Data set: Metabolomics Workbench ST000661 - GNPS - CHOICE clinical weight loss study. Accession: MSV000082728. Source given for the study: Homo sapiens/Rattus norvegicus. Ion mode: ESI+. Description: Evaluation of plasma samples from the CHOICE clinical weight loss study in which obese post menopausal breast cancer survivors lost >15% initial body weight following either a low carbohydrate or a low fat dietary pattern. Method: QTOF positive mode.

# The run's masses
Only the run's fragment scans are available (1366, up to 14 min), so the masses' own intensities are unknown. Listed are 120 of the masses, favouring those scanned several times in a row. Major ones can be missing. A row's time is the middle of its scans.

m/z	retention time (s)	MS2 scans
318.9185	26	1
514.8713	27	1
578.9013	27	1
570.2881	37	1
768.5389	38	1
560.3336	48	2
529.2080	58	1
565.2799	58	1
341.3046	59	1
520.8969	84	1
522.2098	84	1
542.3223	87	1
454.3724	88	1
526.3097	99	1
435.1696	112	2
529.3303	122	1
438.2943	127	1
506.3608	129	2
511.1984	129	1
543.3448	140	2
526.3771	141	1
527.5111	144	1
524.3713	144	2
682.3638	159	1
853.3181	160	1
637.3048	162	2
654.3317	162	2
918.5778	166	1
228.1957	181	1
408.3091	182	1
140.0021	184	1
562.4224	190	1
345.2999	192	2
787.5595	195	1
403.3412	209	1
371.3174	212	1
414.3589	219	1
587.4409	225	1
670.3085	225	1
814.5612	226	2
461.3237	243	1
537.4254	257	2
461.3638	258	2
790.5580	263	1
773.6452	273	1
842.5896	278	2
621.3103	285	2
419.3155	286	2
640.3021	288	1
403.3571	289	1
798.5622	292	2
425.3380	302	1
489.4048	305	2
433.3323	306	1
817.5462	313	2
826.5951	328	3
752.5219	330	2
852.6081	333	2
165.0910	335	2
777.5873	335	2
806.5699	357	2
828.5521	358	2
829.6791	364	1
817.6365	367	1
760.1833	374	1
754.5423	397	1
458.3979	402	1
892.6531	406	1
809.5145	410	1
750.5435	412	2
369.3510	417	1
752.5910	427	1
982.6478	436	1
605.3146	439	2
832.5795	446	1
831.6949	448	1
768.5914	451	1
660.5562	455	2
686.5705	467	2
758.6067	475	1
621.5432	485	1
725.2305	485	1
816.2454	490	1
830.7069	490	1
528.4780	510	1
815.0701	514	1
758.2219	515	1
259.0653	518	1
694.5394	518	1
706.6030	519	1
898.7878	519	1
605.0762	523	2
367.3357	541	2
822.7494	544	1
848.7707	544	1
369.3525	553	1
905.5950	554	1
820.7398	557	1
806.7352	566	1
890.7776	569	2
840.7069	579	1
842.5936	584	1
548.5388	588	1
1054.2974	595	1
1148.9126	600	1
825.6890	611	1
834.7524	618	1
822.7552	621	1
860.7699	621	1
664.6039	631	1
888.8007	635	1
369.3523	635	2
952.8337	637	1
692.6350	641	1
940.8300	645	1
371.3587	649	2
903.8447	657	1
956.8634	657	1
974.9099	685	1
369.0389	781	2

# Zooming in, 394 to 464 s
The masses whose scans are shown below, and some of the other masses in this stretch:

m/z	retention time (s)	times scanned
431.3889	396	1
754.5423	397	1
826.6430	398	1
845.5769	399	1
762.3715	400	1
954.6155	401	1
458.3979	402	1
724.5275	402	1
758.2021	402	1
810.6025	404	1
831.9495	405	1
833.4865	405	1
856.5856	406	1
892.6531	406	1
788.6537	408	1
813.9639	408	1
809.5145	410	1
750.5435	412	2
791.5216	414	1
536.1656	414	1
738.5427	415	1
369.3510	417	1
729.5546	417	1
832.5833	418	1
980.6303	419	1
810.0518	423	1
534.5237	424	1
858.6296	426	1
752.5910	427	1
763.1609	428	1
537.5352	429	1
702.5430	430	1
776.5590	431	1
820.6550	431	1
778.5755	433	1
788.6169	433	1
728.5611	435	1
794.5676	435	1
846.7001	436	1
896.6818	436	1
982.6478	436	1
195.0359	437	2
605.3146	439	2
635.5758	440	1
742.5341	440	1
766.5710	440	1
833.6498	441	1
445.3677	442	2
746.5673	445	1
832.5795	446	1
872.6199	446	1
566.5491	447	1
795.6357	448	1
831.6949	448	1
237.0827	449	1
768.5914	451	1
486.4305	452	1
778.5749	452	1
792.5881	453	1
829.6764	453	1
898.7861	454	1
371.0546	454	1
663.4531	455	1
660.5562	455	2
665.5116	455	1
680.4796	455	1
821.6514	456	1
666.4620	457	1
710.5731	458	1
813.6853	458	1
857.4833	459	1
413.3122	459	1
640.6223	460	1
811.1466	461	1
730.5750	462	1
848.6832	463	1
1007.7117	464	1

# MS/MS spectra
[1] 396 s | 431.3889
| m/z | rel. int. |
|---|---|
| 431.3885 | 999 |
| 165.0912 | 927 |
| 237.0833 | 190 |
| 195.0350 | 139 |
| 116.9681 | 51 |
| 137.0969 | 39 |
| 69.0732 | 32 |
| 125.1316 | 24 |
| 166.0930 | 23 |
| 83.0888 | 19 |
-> [M+H]+ of C29H50O2; probably alpha-Tocopherol, Cc1c(C)c2c(c(C)c1O)CCC(C)(CCCC(C)CCCC(C)CCCC(C)C)O2 or a near isomer. Class: Prenol lipids.
Structure candidates for C29H50O2 [M+H]+, most likely first:
  alpha-Tocopherol, Cc1c(C)c2c(c(C)c1O)CCC(C)(CCCC(C)CCCC(C)CCCC(C)C)O2, p=0.19
  Cc1c(C)c2c(c(C)c1O)OCC(C)(CCCC(C)CCCC(C)CCCC(C)C)C2, p=0.12
  COc1cc2c(c(C)c1C)OC(C)(CCCC(C)CCCC(C)CCCC(C)C)CC2, p=0.08
  Cc1c(C)c2c(c(C)c1O)CC(CCCC(C)CCCC(C)CCCC(C)C)C(C)O2, p=0.08
  2-hexadecyl-2,5,7,8-tetramethyl-3,4-dihydrochromen-6-ol, CCCCCCCCCCCCCCCCC1(C)CCc2c(C)c(O)c(C)c(C)c2O1, p=0.04
  not listed, p=0.49

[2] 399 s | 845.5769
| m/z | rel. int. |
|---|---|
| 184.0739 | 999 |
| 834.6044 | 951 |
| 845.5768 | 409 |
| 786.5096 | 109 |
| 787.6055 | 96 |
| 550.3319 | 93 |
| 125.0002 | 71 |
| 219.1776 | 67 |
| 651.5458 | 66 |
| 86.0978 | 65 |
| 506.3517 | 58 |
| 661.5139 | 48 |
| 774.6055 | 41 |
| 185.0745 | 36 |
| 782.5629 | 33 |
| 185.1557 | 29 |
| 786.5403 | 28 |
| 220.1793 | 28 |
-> A weak lead: PC 40:9, C48H78NO8P, [M+NH4]+.

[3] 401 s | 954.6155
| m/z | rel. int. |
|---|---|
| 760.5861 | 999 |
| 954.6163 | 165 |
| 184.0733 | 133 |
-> Tentative composition C53H90NNaO10P+. Another ion of the same compound would help confirm this.

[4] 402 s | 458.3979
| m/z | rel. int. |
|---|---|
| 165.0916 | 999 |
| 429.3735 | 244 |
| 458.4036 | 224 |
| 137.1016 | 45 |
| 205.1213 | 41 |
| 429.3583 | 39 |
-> Tentative composition C30H52NO2+.

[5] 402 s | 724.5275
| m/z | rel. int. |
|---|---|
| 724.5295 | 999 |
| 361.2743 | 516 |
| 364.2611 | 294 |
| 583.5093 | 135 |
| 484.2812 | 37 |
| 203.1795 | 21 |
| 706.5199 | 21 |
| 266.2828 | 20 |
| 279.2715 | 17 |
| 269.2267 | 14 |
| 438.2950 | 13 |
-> A weak lead: PE O-36:5, C41H74NO7P, [M+H]+.

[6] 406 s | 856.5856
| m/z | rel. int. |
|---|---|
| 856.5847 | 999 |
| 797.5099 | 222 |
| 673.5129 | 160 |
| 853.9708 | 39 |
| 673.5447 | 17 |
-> Probably PC 40:6, C48H84NO8P, as [M+Na]+. Another ion of the same compound would help confirm this.

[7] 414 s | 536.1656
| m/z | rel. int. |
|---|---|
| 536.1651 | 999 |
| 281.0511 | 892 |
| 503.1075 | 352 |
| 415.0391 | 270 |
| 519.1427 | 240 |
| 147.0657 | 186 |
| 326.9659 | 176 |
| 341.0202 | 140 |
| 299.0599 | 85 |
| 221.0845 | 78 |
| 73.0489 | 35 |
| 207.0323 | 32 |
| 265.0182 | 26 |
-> Reads as siloxane background ion.

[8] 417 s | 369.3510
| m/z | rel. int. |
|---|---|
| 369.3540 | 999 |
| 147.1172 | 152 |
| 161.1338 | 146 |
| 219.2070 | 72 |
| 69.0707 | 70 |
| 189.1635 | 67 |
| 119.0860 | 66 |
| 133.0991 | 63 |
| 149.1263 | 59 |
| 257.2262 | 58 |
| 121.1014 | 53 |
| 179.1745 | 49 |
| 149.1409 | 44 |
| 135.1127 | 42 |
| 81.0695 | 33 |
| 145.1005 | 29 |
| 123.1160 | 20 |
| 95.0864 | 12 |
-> Tentative composition C27H45+.
Structure candidates for C27H44 [M+H]+, most likely first:
  CC(C)CCCC(C)C1CCC2C3C=CC4=CCCCC4(C)C3CCC12C, p=0.14
  CC(C)CCCC(C)C1CCC2C3C=CC45CC4CCC5(C)C3CCC12C, p=0.04
  CC(C)CCCC(C)C1CCC2C3C(CCC12C)C1(C)CCC=CC12CC32, p=0.04
  not listed, p=0.78

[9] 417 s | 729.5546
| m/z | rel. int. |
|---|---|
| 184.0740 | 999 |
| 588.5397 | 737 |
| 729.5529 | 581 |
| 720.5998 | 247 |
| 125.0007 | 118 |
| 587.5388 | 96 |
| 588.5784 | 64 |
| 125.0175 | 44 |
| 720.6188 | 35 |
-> Tentative composition C40H78N2O7P+.

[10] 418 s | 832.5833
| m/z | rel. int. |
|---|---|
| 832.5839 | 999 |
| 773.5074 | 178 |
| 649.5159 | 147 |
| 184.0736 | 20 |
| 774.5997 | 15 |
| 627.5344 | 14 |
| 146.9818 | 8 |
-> Ion C46H84NNaO8P+, likely [M+Na]+ of C46H84NO8P; structure open. Class: Glycerophospholipids.

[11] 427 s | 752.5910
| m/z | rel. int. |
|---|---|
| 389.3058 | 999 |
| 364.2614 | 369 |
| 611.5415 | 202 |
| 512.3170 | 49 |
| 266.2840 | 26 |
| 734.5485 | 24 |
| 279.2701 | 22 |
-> Formula candidates: C44H83NO6P+, score 0.22.

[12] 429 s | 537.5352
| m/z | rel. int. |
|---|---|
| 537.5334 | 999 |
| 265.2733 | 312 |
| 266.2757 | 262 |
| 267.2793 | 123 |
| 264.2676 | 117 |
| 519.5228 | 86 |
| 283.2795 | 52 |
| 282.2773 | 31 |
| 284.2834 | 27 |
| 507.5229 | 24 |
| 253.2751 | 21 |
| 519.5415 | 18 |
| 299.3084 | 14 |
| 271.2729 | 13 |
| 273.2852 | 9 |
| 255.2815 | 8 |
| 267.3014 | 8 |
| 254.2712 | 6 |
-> Tentative composition C34H69N2O2+. The call may need more than this one scan.

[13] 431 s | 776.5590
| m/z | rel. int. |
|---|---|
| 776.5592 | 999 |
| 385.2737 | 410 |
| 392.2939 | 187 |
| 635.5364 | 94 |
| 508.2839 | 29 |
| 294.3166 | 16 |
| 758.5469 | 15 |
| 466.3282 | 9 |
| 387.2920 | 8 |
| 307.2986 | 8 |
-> A weak lead: PE O-40:7, C45H78NO7P, [M+H]+.

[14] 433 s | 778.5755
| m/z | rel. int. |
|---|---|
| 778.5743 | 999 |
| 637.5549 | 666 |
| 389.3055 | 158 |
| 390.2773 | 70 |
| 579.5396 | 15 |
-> Ion formula C45H81NO7P+; adduct and structure open.

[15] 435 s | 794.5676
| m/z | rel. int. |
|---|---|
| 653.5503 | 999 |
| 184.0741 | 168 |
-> Tentative composition C45H81NO8P+.

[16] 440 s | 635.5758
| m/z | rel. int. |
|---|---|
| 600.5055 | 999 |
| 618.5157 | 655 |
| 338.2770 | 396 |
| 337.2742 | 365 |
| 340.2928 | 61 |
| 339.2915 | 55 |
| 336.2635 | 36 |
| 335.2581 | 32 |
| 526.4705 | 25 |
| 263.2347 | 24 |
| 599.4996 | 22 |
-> Tentative composition C42H76NaO2+. Another ion of the same compound would help confirm this. Some main peaks are unassigned, so the spectrum may be mixed.

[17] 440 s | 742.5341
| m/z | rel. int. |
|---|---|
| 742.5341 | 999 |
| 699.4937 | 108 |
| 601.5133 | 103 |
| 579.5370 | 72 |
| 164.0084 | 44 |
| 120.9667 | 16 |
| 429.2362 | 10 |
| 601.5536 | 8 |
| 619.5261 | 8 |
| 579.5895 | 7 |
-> A weak lead: PE 34:0, C39H78NO8P, [M+Na]+.

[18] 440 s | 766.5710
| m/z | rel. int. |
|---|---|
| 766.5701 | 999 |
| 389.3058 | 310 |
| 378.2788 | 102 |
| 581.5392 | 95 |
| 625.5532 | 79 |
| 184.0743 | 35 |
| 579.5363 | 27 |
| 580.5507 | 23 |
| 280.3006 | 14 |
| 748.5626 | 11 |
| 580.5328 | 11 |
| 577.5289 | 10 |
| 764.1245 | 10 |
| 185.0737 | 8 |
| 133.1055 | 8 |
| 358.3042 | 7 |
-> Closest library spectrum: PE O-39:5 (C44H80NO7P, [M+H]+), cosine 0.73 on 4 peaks; too weak to name it. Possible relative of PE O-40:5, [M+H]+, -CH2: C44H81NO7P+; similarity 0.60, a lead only. Precursor loses C2H8NO4P to 625.5532.

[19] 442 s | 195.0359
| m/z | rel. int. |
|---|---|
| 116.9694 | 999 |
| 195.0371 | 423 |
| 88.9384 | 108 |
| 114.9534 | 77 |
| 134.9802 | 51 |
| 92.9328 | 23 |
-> Reads as inorganic or metal-containing ion.

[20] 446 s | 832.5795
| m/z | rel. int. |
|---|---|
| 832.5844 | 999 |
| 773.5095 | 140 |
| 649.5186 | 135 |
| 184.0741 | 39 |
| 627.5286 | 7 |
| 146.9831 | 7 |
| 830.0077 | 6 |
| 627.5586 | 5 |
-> Ion C46H84NNaO8P+, likely [M+Na]+ of C46H84NO8P; structure open. Class: Glycerophospholipids.

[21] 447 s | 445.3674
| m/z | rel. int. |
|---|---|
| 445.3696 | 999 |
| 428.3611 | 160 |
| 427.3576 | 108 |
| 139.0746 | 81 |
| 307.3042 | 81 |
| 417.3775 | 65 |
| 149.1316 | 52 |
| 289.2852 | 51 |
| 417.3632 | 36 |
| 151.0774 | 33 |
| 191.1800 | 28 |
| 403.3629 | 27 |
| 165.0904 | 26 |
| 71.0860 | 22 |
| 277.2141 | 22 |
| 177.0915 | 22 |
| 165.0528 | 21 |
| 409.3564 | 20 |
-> Ion formula C29H49O3+; adduct and structure open. This scan alone may not settle the call.

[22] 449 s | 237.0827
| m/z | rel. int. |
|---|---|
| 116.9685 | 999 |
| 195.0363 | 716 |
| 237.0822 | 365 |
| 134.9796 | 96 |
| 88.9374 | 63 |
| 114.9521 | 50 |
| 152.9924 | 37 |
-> Reads as inorganic or metal-containing ion.

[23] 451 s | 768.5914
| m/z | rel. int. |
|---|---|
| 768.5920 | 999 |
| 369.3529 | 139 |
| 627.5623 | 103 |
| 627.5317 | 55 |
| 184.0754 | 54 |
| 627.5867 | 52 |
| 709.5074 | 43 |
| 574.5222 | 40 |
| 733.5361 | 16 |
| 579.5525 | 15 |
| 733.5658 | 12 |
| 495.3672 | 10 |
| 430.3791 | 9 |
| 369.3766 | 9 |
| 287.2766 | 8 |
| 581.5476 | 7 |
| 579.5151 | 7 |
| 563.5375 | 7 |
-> Tentative composition C44H83NO7P+.

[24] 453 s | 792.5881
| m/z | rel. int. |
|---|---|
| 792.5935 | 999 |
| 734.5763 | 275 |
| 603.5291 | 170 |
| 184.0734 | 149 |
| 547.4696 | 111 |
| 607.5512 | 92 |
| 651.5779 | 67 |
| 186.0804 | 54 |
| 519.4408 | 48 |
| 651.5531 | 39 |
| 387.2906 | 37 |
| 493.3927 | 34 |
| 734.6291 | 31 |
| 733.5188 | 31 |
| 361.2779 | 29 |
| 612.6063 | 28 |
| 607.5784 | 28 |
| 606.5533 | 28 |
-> Tentative composition C46H83NO7P+. The call may need more than this one scan.

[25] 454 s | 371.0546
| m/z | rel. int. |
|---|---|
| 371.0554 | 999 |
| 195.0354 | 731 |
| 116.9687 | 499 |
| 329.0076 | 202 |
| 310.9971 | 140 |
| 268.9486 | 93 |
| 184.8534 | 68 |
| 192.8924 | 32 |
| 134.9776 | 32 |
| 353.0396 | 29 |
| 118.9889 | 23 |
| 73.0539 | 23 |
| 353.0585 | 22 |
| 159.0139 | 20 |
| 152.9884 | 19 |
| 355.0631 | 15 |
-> Reads as metal adduct ion.

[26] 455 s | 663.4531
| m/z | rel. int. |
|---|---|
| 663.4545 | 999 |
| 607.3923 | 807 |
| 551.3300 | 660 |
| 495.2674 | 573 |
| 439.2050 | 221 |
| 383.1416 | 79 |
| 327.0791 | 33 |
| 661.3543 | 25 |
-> Level 2: Tris(2,4-di-tert-butylphenyl)phosphate | C42H63O4P | [M+H]+ | CC(C)(C)c1ccc(OP(=O)(Oc2ccc(C(C)(C)C)cc2C(C)(C)C)Oc2ccc(C(C)(C)C)cc2C(C)(C)C)c(C(C)(C)C)c1. Compound class: Organic phosphoric acids and derivatives.

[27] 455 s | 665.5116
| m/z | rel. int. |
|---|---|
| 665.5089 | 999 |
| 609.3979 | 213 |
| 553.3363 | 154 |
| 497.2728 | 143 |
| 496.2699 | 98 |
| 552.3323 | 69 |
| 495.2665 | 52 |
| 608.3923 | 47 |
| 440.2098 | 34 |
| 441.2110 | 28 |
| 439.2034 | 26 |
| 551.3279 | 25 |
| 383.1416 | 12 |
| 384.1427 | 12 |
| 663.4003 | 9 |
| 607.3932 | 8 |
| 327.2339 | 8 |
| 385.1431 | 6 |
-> Ion formula C41H70NaO5+; adduct and structure open. Another ion of the same compound would help confirm this.

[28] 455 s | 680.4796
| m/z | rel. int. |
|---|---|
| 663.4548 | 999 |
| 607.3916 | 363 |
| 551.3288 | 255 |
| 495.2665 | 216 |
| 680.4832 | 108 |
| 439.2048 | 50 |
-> Elutes with scan 26, and the two masses fit one molecule, C42H63O4P, as [M+H]+ there and [M+NH4]+ here. [M+NH4]+ of C42H63O4P, probably Tris(2,4-di-tert-butylphenyl)phosphate, CC(C)(C)c1ccc(OP(=O)(Oc2ccc(C(C)(C)C)cc2C(C)(C)C)Oc2ccc(C(C)(C)C)cc2C(C)(C)C)c(C(C)(C)C)c1. Class: Organic phosphoric acids and derivatives.
Structure candidates for C42H63O4P [M+NH4]+, most likely first:
  Tris(2,4-di-tert-butylphenyl)phosphate, CC(C)(C)c1ccc(OP(=O)(Oc2ccc(C(C)(C)C)cc2C(C)(C)C)Oc2ccc(C(C)(C)C)cc2C(C)(C)C)c(C(C)(C)C)c1, p=0.73
  tris(3,5-ditert-butylphenyl) phosphate, CC(C)(C)c1cc(OP(=O)(Oc2cc(C(C)(C)C)cc(C(C)(C)C)c2)Oc2cc(C(C)(C)C)cc(C(C)(C)C)c2)cc(C(C)(C)C)c1, p=0.04
  not listed, p=0.23

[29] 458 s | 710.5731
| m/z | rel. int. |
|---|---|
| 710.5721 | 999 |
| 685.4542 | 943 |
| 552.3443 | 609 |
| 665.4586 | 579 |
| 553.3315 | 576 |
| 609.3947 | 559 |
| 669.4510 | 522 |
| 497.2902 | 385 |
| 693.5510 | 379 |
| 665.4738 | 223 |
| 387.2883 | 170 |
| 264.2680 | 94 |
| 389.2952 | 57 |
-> Tentative composition C45H76NO5+. This scan alone may not settle the call. Some main peaks are unassigned, so the spectrum may be mixed.

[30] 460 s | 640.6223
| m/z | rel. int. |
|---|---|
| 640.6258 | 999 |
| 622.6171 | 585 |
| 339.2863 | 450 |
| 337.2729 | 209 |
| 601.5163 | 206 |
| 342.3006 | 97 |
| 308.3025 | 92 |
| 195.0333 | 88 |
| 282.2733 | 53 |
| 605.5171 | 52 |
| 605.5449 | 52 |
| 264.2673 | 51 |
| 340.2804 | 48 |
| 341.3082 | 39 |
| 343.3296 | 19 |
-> Ion C40H82NO4+, likely [M+H]+ of C40H81NO4; structure open.

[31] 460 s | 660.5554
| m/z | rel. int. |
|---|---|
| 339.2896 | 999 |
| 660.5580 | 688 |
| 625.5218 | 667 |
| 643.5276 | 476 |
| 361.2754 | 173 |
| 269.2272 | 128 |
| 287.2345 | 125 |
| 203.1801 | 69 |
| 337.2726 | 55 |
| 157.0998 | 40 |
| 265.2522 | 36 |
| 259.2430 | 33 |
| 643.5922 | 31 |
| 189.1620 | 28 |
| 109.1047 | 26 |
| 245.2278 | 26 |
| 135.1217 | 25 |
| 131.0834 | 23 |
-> Level 3: DG 18:1_20:4 | C41H70O5 | [M+NH4]+.

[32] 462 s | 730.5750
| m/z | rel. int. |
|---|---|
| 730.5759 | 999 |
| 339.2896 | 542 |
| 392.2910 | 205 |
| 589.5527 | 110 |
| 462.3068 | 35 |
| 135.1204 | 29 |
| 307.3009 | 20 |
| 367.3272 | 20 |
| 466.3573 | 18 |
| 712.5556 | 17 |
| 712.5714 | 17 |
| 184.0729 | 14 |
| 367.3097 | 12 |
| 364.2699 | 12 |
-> A weak lead: PE O-36:2, C41H80NO7P, [M+H]+.

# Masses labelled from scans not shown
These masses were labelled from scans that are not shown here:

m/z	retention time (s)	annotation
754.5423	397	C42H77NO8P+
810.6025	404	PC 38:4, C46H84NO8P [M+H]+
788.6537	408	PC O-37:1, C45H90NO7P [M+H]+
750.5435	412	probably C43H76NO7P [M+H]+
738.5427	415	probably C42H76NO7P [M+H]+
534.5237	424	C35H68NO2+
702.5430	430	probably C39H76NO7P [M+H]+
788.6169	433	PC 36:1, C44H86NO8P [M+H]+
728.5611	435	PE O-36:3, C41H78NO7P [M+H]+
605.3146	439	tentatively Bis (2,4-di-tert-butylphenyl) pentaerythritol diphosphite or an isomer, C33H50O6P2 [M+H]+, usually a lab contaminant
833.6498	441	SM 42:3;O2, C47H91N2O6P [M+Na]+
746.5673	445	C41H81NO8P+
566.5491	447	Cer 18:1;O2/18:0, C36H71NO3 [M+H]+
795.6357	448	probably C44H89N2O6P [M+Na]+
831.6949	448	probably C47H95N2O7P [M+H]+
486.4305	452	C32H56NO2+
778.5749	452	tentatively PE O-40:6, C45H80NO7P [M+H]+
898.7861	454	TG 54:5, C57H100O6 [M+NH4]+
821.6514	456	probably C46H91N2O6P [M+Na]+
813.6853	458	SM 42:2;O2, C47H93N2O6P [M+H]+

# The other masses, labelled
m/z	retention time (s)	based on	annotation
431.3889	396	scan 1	likely alpha-Tocopherol or an isomer, C29H50O2 [M+H]+
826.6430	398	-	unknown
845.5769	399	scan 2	tentatively PC 40:9, C48H78NO8P [M+NH4]+
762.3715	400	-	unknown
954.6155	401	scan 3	tentatively C53H90NNaO10P+
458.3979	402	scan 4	tentatively C30H52NO2+
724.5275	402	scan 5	tentatively PE O-36:5, C41H74NO7P [M+H]+
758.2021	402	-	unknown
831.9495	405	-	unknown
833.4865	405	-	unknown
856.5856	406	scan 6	likely PC 40:6, C48H84NO8P [M+Na]+
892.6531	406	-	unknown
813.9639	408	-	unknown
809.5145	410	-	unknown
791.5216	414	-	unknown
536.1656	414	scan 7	probably a siloxane background ion
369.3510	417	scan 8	tentatively C27H45+
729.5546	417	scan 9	tentatively C40H78N2O7P+
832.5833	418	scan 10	probably C46H84NO8P [M+Na]+
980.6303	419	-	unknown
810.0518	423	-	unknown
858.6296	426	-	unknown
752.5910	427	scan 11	unknown
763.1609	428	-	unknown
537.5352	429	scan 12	tentatively C34H69N2O2+
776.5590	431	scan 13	tentatively PE O-40:7, C45H78NO7P [M+H]+
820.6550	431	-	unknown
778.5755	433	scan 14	probably C45H81NO7P+
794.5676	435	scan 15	tentatively C45H81NO8P+
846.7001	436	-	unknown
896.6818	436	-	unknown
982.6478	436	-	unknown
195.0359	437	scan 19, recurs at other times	probably an inorganic or metal-containing ion (perhaps background, or a peak's tail)
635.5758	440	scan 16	tentatively C42H76NaO2+ (the spectrum may be mixed)
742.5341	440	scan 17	tentatively PE 34:0, C39H78NO8P [M+Na]+
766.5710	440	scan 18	unknown
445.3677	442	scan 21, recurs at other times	probably C29H49O3+ (perhaps background, or a peak's tail)
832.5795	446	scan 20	probably C46H84NO8P [M+Na]+
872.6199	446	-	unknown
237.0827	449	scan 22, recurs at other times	probably an inorganic or metal-containing ion (perhaps background, or a peak's tail)
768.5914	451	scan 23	tentatively C44H83NO7P+
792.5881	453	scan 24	tentatively C46H83NO7P+
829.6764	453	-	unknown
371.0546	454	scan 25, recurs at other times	probably a metal adduct ion (perhaps background, or a peak's tail)
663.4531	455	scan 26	putatively Tris(2,4-di-tert-butylphenyl)phosphate, C42H63O4P [M+H]+, usually a lab contaminant
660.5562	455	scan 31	DG 18:1_20:4, C41H70O5 [M+NH4]+
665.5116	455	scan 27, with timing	probably [M+Na]+ of the molecule that gives 660.5562 (DG 18:1_20:4)
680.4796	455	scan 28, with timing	probably [M+NH4]+ of the molecule that gives 663.4531 (putatively Tris(2,4-di-tert-butylphenyl)phosphate), usually a lab contaminant
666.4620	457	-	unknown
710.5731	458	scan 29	tentatively C45H76NO5+ (the spectrum may be mixed)
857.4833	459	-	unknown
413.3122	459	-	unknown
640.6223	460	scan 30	probably C40H81NO4 [M+H]+
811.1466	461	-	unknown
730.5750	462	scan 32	tentatively PE O-36:2, C41H80NO7P [M+H]+
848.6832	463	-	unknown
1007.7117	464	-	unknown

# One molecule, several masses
- At 455 s, 2 masses probably come from one molecule, putatively Tris(2,4-di-tert-butylphenyl)phosphate (C42H63O4P), usually a lab contaminant: 663.4531 [M+H]+ and 680.4796 [M+NH4]+.
- At 455 s, 2 masses probably come from one molecule, DG 18:1_20:4 (C41H70O5): 660.5562 [M+NH4]+ and 665.5116 [M+Na]+.